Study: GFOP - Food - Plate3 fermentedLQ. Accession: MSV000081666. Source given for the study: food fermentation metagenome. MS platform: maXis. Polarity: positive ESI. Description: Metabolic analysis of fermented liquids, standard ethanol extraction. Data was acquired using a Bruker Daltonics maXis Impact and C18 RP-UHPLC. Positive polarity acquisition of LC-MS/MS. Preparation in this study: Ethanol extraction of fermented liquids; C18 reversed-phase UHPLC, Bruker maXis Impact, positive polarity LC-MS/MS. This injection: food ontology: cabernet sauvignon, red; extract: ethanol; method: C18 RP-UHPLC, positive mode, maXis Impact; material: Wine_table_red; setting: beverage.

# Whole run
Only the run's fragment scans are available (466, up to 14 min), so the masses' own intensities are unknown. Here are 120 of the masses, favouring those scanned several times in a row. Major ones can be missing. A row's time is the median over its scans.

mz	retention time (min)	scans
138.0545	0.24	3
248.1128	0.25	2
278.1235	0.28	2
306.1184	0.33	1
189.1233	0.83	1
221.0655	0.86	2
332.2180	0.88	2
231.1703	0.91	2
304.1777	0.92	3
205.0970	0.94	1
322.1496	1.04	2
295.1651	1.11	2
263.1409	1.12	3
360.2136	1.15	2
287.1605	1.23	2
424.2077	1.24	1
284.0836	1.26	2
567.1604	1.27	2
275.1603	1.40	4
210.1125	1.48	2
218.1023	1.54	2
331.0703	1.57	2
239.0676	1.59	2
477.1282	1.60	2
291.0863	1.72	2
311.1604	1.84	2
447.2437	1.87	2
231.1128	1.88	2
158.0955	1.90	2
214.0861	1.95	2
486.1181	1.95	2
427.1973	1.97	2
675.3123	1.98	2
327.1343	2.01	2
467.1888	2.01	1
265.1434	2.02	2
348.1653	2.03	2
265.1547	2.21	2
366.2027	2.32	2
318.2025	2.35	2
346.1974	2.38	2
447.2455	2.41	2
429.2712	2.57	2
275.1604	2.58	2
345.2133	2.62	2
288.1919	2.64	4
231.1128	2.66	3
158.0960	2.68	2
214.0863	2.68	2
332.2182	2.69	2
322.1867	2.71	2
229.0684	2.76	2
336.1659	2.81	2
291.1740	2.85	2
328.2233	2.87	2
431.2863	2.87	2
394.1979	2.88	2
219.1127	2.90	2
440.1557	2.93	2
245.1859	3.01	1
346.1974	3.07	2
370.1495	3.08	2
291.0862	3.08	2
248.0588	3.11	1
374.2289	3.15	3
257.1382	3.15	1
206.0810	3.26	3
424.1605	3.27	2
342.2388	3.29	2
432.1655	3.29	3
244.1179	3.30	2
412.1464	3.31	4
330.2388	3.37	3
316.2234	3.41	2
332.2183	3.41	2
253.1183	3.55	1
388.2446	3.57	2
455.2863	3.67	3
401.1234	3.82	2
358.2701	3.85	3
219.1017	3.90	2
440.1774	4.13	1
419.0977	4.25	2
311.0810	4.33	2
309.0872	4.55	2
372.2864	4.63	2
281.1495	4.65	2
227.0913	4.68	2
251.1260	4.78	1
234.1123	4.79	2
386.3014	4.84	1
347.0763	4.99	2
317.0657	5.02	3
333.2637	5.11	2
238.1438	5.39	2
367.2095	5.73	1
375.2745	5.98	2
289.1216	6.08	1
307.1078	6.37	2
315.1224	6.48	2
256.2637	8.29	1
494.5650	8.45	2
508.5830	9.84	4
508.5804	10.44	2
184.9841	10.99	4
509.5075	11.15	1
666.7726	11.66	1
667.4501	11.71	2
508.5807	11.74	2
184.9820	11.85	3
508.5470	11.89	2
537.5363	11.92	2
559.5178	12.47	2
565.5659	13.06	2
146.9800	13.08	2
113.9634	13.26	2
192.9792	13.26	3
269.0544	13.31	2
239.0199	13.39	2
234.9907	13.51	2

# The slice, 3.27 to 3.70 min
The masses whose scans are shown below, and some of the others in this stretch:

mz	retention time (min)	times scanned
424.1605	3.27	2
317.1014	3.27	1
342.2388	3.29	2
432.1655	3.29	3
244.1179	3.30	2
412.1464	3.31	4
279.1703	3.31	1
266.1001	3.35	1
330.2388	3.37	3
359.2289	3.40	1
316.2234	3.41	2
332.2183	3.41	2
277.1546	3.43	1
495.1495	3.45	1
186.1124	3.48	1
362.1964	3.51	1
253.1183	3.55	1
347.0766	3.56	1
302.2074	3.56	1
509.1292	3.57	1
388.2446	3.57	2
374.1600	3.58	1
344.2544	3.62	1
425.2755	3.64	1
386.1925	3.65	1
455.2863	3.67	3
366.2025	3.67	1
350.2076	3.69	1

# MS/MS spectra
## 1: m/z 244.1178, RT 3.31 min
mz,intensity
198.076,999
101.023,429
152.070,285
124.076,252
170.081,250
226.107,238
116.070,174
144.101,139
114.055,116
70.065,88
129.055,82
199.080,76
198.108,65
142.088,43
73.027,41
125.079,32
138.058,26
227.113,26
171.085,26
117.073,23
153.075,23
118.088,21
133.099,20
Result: [M+H]+ of C11H17NO5; best candidate, uncertain: 1-(4-ethoxy-4-oxobutanoyl)pyrrolidine-2-carboxylic acid, CCOC(=O)CCC(=O)N1CCCC1C(=O)O.
Ranked candidates for C11H17NO5 [M+H]+:
- 0.61 1-(4-ethoxy-4-oxobutanoyl)pyrrolidine-2-carboxylic acid, CCOC(=O)CCC(=O)N1CCCC1C(=O)O
- 0.06 4-(2-ethoxycarbonylpyrrolidin-1-yl)-4-oxobutanoic acid, CCOC(=O)C1CCCN1C(=O)CCC(=O)O
- 0.33 none of these
Peaks:
- 70.065 = C4H8N+
- 73.027 = C3H5O2+
- 101.023 = C4H5O3+
- 114.055 = C5H8NO2+
- 116.070 = C5H10NO2+
- 124.076 = C7H10NO+
- 144.101 = C7H14NO2+
- 152.070 = C8H10NO2+ (C3H8O3 lost)
- 170.081 = C8H12NO3+ (C3H6O2 lost)
- 198.076 = C9H12NO4+ (C2H6O lost)
- 226.107 = C11H16NO4+ (H2O lost)

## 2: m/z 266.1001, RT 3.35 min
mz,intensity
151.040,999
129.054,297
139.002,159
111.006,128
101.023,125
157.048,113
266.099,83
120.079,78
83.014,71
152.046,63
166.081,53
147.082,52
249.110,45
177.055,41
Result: Comes out with scan 1, and the two masses fit one molecule, C11H17NO5, as [M+H]+ there and [M+Na]+ here. [M+Na]+ of C11H17NO5; best candidate, uncertain: 1-(4-ethoxy-4-oxobutanoyl)pyrrolidine-2-carboxylic acid, CCOC(=O)CCC(=O)N1CCCC1C(=O)O. Another ion of the same compound would help confirm this.
Peaks:
- 101.023 = C4H5O3+
- 111.006 = C3H4NaO3+
- 129.054 = C6H9O3+
- 177.055 = C10H9O3+
- 266.099 = precursor

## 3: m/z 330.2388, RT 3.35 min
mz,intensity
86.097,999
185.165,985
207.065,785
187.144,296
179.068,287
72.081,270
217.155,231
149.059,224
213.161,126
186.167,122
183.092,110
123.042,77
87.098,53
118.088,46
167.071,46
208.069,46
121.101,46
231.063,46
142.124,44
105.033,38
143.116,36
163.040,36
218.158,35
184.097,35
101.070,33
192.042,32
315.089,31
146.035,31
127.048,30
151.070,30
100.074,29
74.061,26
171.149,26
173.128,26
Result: Ion C16H32N3O4+, likely [M+H]+ of C16H31N3O4; structure open. Class: Polypeptides.
Ranked candidates for C16H31N3O4 [M+H]+:
- 0.23 Ile-Val-Val, CCC(C)C(N)C(=O)NC(C(=O)NC(C(=O)O)C(C)C)C(C)C
- 0.12 Leu-Val-Val, CC(C)CC(N)C(=O)NC(C(=O)NC(C(=O)O)C(C)C)C(C)C
- 0.65 none of these
Peaks:
- 72.081 = C4H10N+
- 86.097 = C5H12N+
- 121.101 = C9H13+
- 149.059 = C9H9O2+
- 185.165 = C10H21N2O+
- 187.144 = C9H19N2O2+
- 217.155 = C10H21N2O3+

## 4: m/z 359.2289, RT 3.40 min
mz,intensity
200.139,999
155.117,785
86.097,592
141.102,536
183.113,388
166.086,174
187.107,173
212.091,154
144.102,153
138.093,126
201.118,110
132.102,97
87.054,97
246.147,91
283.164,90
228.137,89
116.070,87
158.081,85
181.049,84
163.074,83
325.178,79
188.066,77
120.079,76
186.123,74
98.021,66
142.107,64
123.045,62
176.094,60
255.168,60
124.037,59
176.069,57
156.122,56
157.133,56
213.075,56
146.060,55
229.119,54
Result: [M+H]+ of C16H30N4O5; a weak lead is Asn-Ile-Leu, CCC(C)C(NC(=O)C(N)CC(N)=O)C(=O)NC(CC(C)C)C(=O)O or something close to it. Class: Polypeptides.
Peaks:
- 86.097 = C5H12N+
- 116.070 = C5H10NO2+
- 132.102 = C6H14NO2+
- 141.102 = C7H13N2O+
- 144.102 = C7H14NO2+
- 146.060 = C9H8NO+
- 155.117 = C8H15N2O+
- 157.133 = C8H17N2O+
- 158.081 = C7H12NO3+
- 166.086 = C9H12NO2+
- 181.049 = C9H9O4+
- 183.113 = C9H15N2O2+
- 186.123 = C8H16N3O2+
- 187.107 = C8H15N2O3+
- 188.066 = C6H10N3O4+
- 200.139 = C9H18N3O2+
- 212.091 = C10H14NO4+
- 213.075 = C10H13O5+
- 228.137 = C15H18NO+
- 229.119 = C10H17N2O4+
- 283.164 = C14H23N2O4+ (C2H8N2O lost)

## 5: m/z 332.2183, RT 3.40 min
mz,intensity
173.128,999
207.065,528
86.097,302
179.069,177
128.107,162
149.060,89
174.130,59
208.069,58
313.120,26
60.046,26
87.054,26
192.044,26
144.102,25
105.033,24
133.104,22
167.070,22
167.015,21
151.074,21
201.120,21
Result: Ion C15H30N3O5+, likely [M+H]+ of C15H29N3O5; structure open. This scan alone may not settle the call.
Ranked candidates for C15H29N3O5 [M+H]+:
- 0.08 Thr-Val-Ile, CCC(C)C(NC(=O)C(NC(=O)C(N)C(C)O)C(C)C)C(=O)O
- 0.04 Thr-Val-Leu, CC(C)CC(NC(=O)C(NC(=O)C(N)C(C)O)C(C)C)C(=O)O
- 0.88 none of these
Peaks:
- 86.097 = C5H12N+
- 128.107 = C7H14NO+
- 149.060 = C9H9O2+
- 173.128 = C8H17N2O2+
- 179.069 = C10H11O3+

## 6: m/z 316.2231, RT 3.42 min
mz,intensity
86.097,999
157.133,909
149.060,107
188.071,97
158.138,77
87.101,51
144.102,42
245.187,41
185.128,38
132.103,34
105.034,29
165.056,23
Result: Ion C15H30N3O4+, likely [M+H]+ of C15H29N3O4; structure open.
Ranked candidates for C15H29N3O4 [M+H]+:
- 0.08 Ala-Ile-Ile, CCC(C)C(NC(=O)C(NC(=O)C(C)N)C(C)CC)C(=O)O
- 0.06 Ala-Ile-Leu, CCC(C)C(NC(=O)C(C)N)C(=O)NC(CC(C)C)C(=O)O
- 0.05 Ala-Leu-Ile, CCC(C)C(NC(=O)C(CC(C)C)NC(=O)C(C)N)C(=O)O
- 0.03 Ala-Leu-Leu, CC(C)CC(NC(=O)C(CC(C)C)NC(=O)C(C)N)C(=O)O
- 0.78 none of these
Peaks:
- 86.097 = C5H12N+
- 144.102 = C7H14NO2+
- 149.060 = C9H9O2+
- 157.133 = C8H17N2O+

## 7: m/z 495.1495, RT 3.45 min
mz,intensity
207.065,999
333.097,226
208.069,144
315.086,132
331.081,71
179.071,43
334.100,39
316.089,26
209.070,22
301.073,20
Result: Ion C23H27O12+, likely [M+H]+ of C23H26O12; structure open.
Ranked candidates for C23H26O12 [M+H]+:
- 0.07 Peruvianoside II, COc1cc(C2CC(=O)c3c(cc(O)cc3OC3OC(CO)C(O)C(O)C3O)O2)cc(OC)c1O
- 0.05 COc1cc(C2CC(=O)c3c(O)cc(OC4OC(CO)C(O)C(O)C4O)cc3O2)cc(OC)c1O
- 0.88 none of these
Peaks:
- 179.071 = C10H11O3+
- 207.065 = C11H11O4+
- 315.086 = C17H15O6+
- 331.081 = C17H15O7+
- 333.097 = C17H17O7+

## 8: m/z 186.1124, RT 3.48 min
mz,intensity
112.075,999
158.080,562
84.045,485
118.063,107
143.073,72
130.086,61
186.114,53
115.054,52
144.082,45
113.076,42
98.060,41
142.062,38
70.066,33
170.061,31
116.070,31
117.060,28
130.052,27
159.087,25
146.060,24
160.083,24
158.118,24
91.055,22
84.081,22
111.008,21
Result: Ion C9H16NO3+, likely [M+H]+ of C9H15NO3; structure open.
Ranked candidates:
- 0.13 Glutamic acid diethyl ester, CCOC(=O)CCC(N)C(=O)OCC as [M+H-H2O]+
- 0.07 CCOC(=O)C(=O)N1CCCCC1 as [M+H]+
- 0.80 none of these
Peaks:
- 84.045 = C4H6NO+
- 98.060 = C5H8NO+ (C4H8O2 lost)
- 112.075 = C6H10NO+ (C3H6O2 lost)
- 115.054 = C9H7+
- 130.086 = C6H12NO2+ (C3H4O lost)
- 158.080 = C7H12NO3+ (C2H4 lost)
- 186.114 = precursor

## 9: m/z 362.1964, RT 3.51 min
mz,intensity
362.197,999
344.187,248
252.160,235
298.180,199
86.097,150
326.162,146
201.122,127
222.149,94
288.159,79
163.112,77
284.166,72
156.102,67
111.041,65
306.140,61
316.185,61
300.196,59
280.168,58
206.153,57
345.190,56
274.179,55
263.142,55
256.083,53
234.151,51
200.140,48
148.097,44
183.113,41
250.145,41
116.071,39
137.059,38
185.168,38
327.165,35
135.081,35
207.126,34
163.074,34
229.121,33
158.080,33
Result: Ion C20H28NO5+, likely [M+H]+ of C20H27NO5; structure open.

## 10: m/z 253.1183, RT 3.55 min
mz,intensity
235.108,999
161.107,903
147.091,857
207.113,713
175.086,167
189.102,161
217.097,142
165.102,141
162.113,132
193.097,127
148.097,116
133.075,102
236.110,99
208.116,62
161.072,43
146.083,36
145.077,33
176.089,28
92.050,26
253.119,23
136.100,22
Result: Ion C12H17N2O4+, likely [M+H]+ of C12H16N2O4; structure open. Class: Diazines.
Ranked candidates for C12H16N2O4 [M+H]+:
- 0.43 3-ethyl-2,5-pyrazinedipropanoic acid, CCc1nc(CCC(=O)O)cnc1CCC(=O)O
- 0.11 Cc1nc(CCC(=O)O)c(C)nc1CCC(=O)O
- 0.03 O=C(O)CCCc1cnc(CCCC(=O)O)cn1 (in silico)
- 0.43 none of these
Peaks:
- 133.075 = C8H9N2+
- 147.091 = C9H11N2+
- 161.107 = C10H13N2+ (C2H4O4 lost)
- 165.102 = C9H13N2O+ (C3H4O3 lost)
- 175.086 = C10H11N2O+ (C2H6O3 lost)
- 189.102 = C11H13N2O+ (CH2O2 + H2O lost)
- 193.097 = C10H13N2O2+ (C2H4O2 lost)
- 207.113 = C11H15N2O2+ (CH2O2 lost)
- 217.097 = C12H13N2O2+ (2 H2O lost)
- 235.108 = C12H15N2O3+ (H2O lost)
- 253.119 = precursor

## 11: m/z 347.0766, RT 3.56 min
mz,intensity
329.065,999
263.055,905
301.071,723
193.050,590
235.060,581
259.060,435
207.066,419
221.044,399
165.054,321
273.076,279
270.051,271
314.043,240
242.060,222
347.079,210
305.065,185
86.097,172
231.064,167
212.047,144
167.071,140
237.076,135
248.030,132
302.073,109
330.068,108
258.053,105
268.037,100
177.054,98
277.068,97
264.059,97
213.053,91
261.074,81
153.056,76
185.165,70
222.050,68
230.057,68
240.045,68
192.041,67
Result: Precursor loses H2O to 329.065, C2H2O to 305.065, CH2O2 to 301.071, C2H2O3 to 273.076. Small ions: 86.097 C5H12N+. Possible markers: 86.097 (leucine or isoleucine immonium). Formula: undetermined. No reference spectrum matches.

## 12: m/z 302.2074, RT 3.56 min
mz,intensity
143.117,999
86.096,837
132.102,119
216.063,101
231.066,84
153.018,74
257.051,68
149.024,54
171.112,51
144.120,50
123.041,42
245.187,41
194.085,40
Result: Ion C14H28N3O4+, likely [M+H]+ of C14H27N3O4; structure open.
Ranked candidates for C14H27N3O4 [M+H]+:
- 0.17 Gly-Ile-Ile, CCC(C)C(NC(=O)C(NC(=O)CN)C(C)CC)C(=O)O
- 0.05 Gly-Leu-Ile, CCC(C)C(NC(=O)C(CC(C)C)NC(=O)CN)C(=O)O
- 0.04 Gly-Ile-Leu, CCC(C)C(NC(=O)CN)C(=O)NC(CC(C)C)C(=O)O
- 0.74 none of these
Peaks:
- 86.096 = C5H12N+
- 123.041 = C2H7N2O4+
- 132.102 = C6H14NO2+
- 143.117 = C7H15N2O+
- 153.018 = C7H5O4+
- 171.112 = C8H15N2O2+

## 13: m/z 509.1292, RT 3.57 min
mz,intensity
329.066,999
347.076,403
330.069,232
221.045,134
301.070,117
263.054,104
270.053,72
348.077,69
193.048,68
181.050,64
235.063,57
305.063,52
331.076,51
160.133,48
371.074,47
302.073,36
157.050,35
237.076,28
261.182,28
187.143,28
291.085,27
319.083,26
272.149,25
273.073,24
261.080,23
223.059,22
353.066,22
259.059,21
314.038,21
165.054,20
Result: Ion C23H25O13+, likely [M+H]+ of C23H24O13; structure open.
Peaks:
- 181.050 = C9H9O4+
- 263.054 = C13H11O6+
- 301.070 = C16H13O6+
- 329.066 = C17H13O7+
- 347.076 = C17H15O8+
- 371.074 = C19H15O8+

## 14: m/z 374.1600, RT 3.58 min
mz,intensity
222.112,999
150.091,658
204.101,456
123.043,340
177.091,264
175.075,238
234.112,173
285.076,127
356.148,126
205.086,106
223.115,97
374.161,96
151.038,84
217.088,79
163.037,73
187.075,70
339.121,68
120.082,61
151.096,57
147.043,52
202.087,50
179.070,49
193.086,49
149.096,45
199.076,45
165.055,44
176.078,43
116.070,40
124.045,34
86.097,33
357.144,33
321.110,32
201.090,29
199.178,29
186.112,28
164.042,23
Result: Ion C20H24NO6+, likely [M+H]+ of C20H23NO6; structure open.
Ranked candidates for C20H23NO6 [M+H]+:
- 0.08 Oc1ccc(C2Oc3cc(O)c(C4CCCCN4)c(O)c3CC2O)cc1O (in silico)
- 0.04 Oc1ccc(C2Oc3c(c(O)cc(O)c3C3CCCCN3)CC2O)cc1O (in silico)
- 0.88 none of these
Peaks:
- 123.043 = C7H7O2+
- 147.043 = C9H7O2+
- 149.096 = C10H13O+
- 150.091 = C9H12NO+
- 151.038 = C8H7O3+
- 165.055 = C9H9O3+
- 175.075 = C11H11O2+
- 177.091 = C11H13O2+
- 179.070 = C10H11O3+
- 187.075 = C12H11O2+
- 193.086 = C11H13O3+
- 199.076 = C13H11O2+
- 204.101 = C12H14NO2+
- 205.086 = C12H13O3+
- 222.112 = C12H16NO3+
- 234.112 = C13H16NO3+
- 285.076 = C16H13O5+ (C4H11NO lost)
- 356.148 = C20H22NO5+ (H2O lost)
- 374.161 = precursor

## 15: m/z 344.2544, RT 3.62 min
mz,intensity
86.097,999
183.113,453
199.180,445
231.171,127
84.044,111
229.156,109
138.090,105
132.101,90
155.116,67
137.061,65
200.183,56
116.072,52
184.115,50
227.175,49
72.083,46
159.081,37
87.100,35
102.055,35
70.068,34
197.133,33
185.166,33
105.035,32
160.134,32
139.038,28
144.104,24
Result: Ion C17H34N3O4+, likely [M+H]+ of C17H33N3O4; structure open.
Ranked candidates for C17H33N3O4 [M+H]+:
- 0.10 Leu-Leu-Val, CC(C)CC(N)C(=O)NC(CC(C)C)C(=O)NC(C(=O)O)C(C)C
- 0.05 Leu-Val-Ile, CCC(C)C(NC(=O)C(NC(=O)C(N)CC(C)C)C(C)C)C(=O)O
- 0.85 none of these
Peaks:
- 84.044 = C4H6NO+
- 86.097 = C5H12N+
- 132.101 = C6H14NO2+
- 138.090 = C8H12NO+
- 183.113 = C9H15N2O2+
- 199.180 = C11H23N2O+
- 227.175 = C12H23N2O2+

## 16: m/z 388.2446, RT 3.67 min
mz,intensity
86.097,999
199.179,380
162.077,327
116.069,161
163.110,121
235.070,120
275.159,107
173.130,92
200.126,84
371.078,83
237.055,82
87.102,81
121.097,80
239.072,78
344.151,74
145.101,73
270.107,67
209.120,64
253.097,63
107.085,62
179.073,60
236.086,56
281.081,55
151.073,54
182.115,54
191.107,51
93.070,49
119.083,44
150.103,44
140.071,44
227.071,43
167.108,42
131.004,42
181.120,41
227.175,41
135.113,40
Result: Ion C18H34N3O6+, likely [M+H]+ of C18H33N3O6; structure open. This scan alone may not settle the call.
Peaks:
- 86.097 = C5H12N+
- 93.070 = C7H9+
- 107.085 = C8H11+
- 121.097 = C4H13N2O2+
- 135.113 = C5H15N2O2+
- 140.071 = C7H10NO2+
- 145.101 = C11H13+
- 162.077 = C6H12NO4+
- 163.110 = C9H13N3+•
- 227.175 = C12H23N2O2+

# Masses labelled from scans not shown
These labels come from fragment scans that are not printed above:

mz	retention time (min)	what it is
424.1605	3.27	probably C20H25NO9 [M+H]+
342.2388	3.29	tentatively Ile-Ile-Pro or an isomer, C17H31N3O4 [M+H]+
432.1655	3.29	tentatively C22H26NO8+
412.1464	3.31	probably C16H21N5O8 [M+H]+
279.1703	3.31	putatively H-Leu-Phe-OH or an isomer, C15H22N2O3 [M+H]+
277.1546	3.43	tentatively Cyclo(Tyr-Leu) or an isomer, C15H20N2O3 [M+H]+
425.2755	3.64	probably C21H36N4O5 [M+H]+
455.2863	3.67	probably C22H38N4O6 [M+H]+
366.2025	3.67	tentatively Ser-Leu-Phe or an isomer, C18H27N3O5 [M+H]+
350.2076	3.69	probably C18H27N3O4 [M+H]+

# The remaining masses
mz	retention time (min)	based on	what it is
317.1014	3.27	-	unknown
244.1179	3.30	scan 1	tentatively 1-(4-ethoxy-4-oxobutanoyl)pyrrolidine-2-carboxylic acid, C11H17NO5 [M+H]+
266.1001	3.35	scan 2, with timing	probably [M+Na]+ of the molecule that gives 244.1179 (C11H17NO5)
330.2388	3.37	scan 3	probably C16H31N3O4 [M+H]+
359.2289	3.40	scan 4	tentatively Asn-Ile-Leu or an isomer, C16H30N4O5 [M+H]+
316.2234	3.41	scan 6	probably C15H29N3O4 [M+H]+
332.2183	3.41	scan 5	probably C15H29N3O5 [M+H]+
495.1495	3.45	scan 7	probably C23H26O12 [M+H]+
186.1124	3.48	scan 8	probably C9H15NO3 [M+H]+
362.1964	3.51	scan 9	probably C20H27NO5 [M+H]+
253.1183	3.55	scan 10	probably C12H16N2O4 [M+H]+
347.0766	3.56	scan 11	unknown
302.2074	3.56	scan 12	probably C14H27N3O4 [M+H]+
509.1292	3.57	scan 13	probably C23H24O13 [M+H]+
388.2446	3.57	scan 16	probably C18H33N3O6 [M+H]+
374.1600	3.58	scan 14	probably C20H23NO6 [M+H]+
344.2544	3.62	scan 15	probably C17H33N3O4 [M+H]+
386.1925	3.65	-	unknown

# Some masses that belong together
- At 3.30 min, 2 masses probably come from one molecule, tentatively 1-(4-ethoxy-4-oxobutanoyl)pyrrolidine-2-carboxylic acid (C11H17NO5): 244.1179 [M+H]+ and 266.1001 [M+Na]+.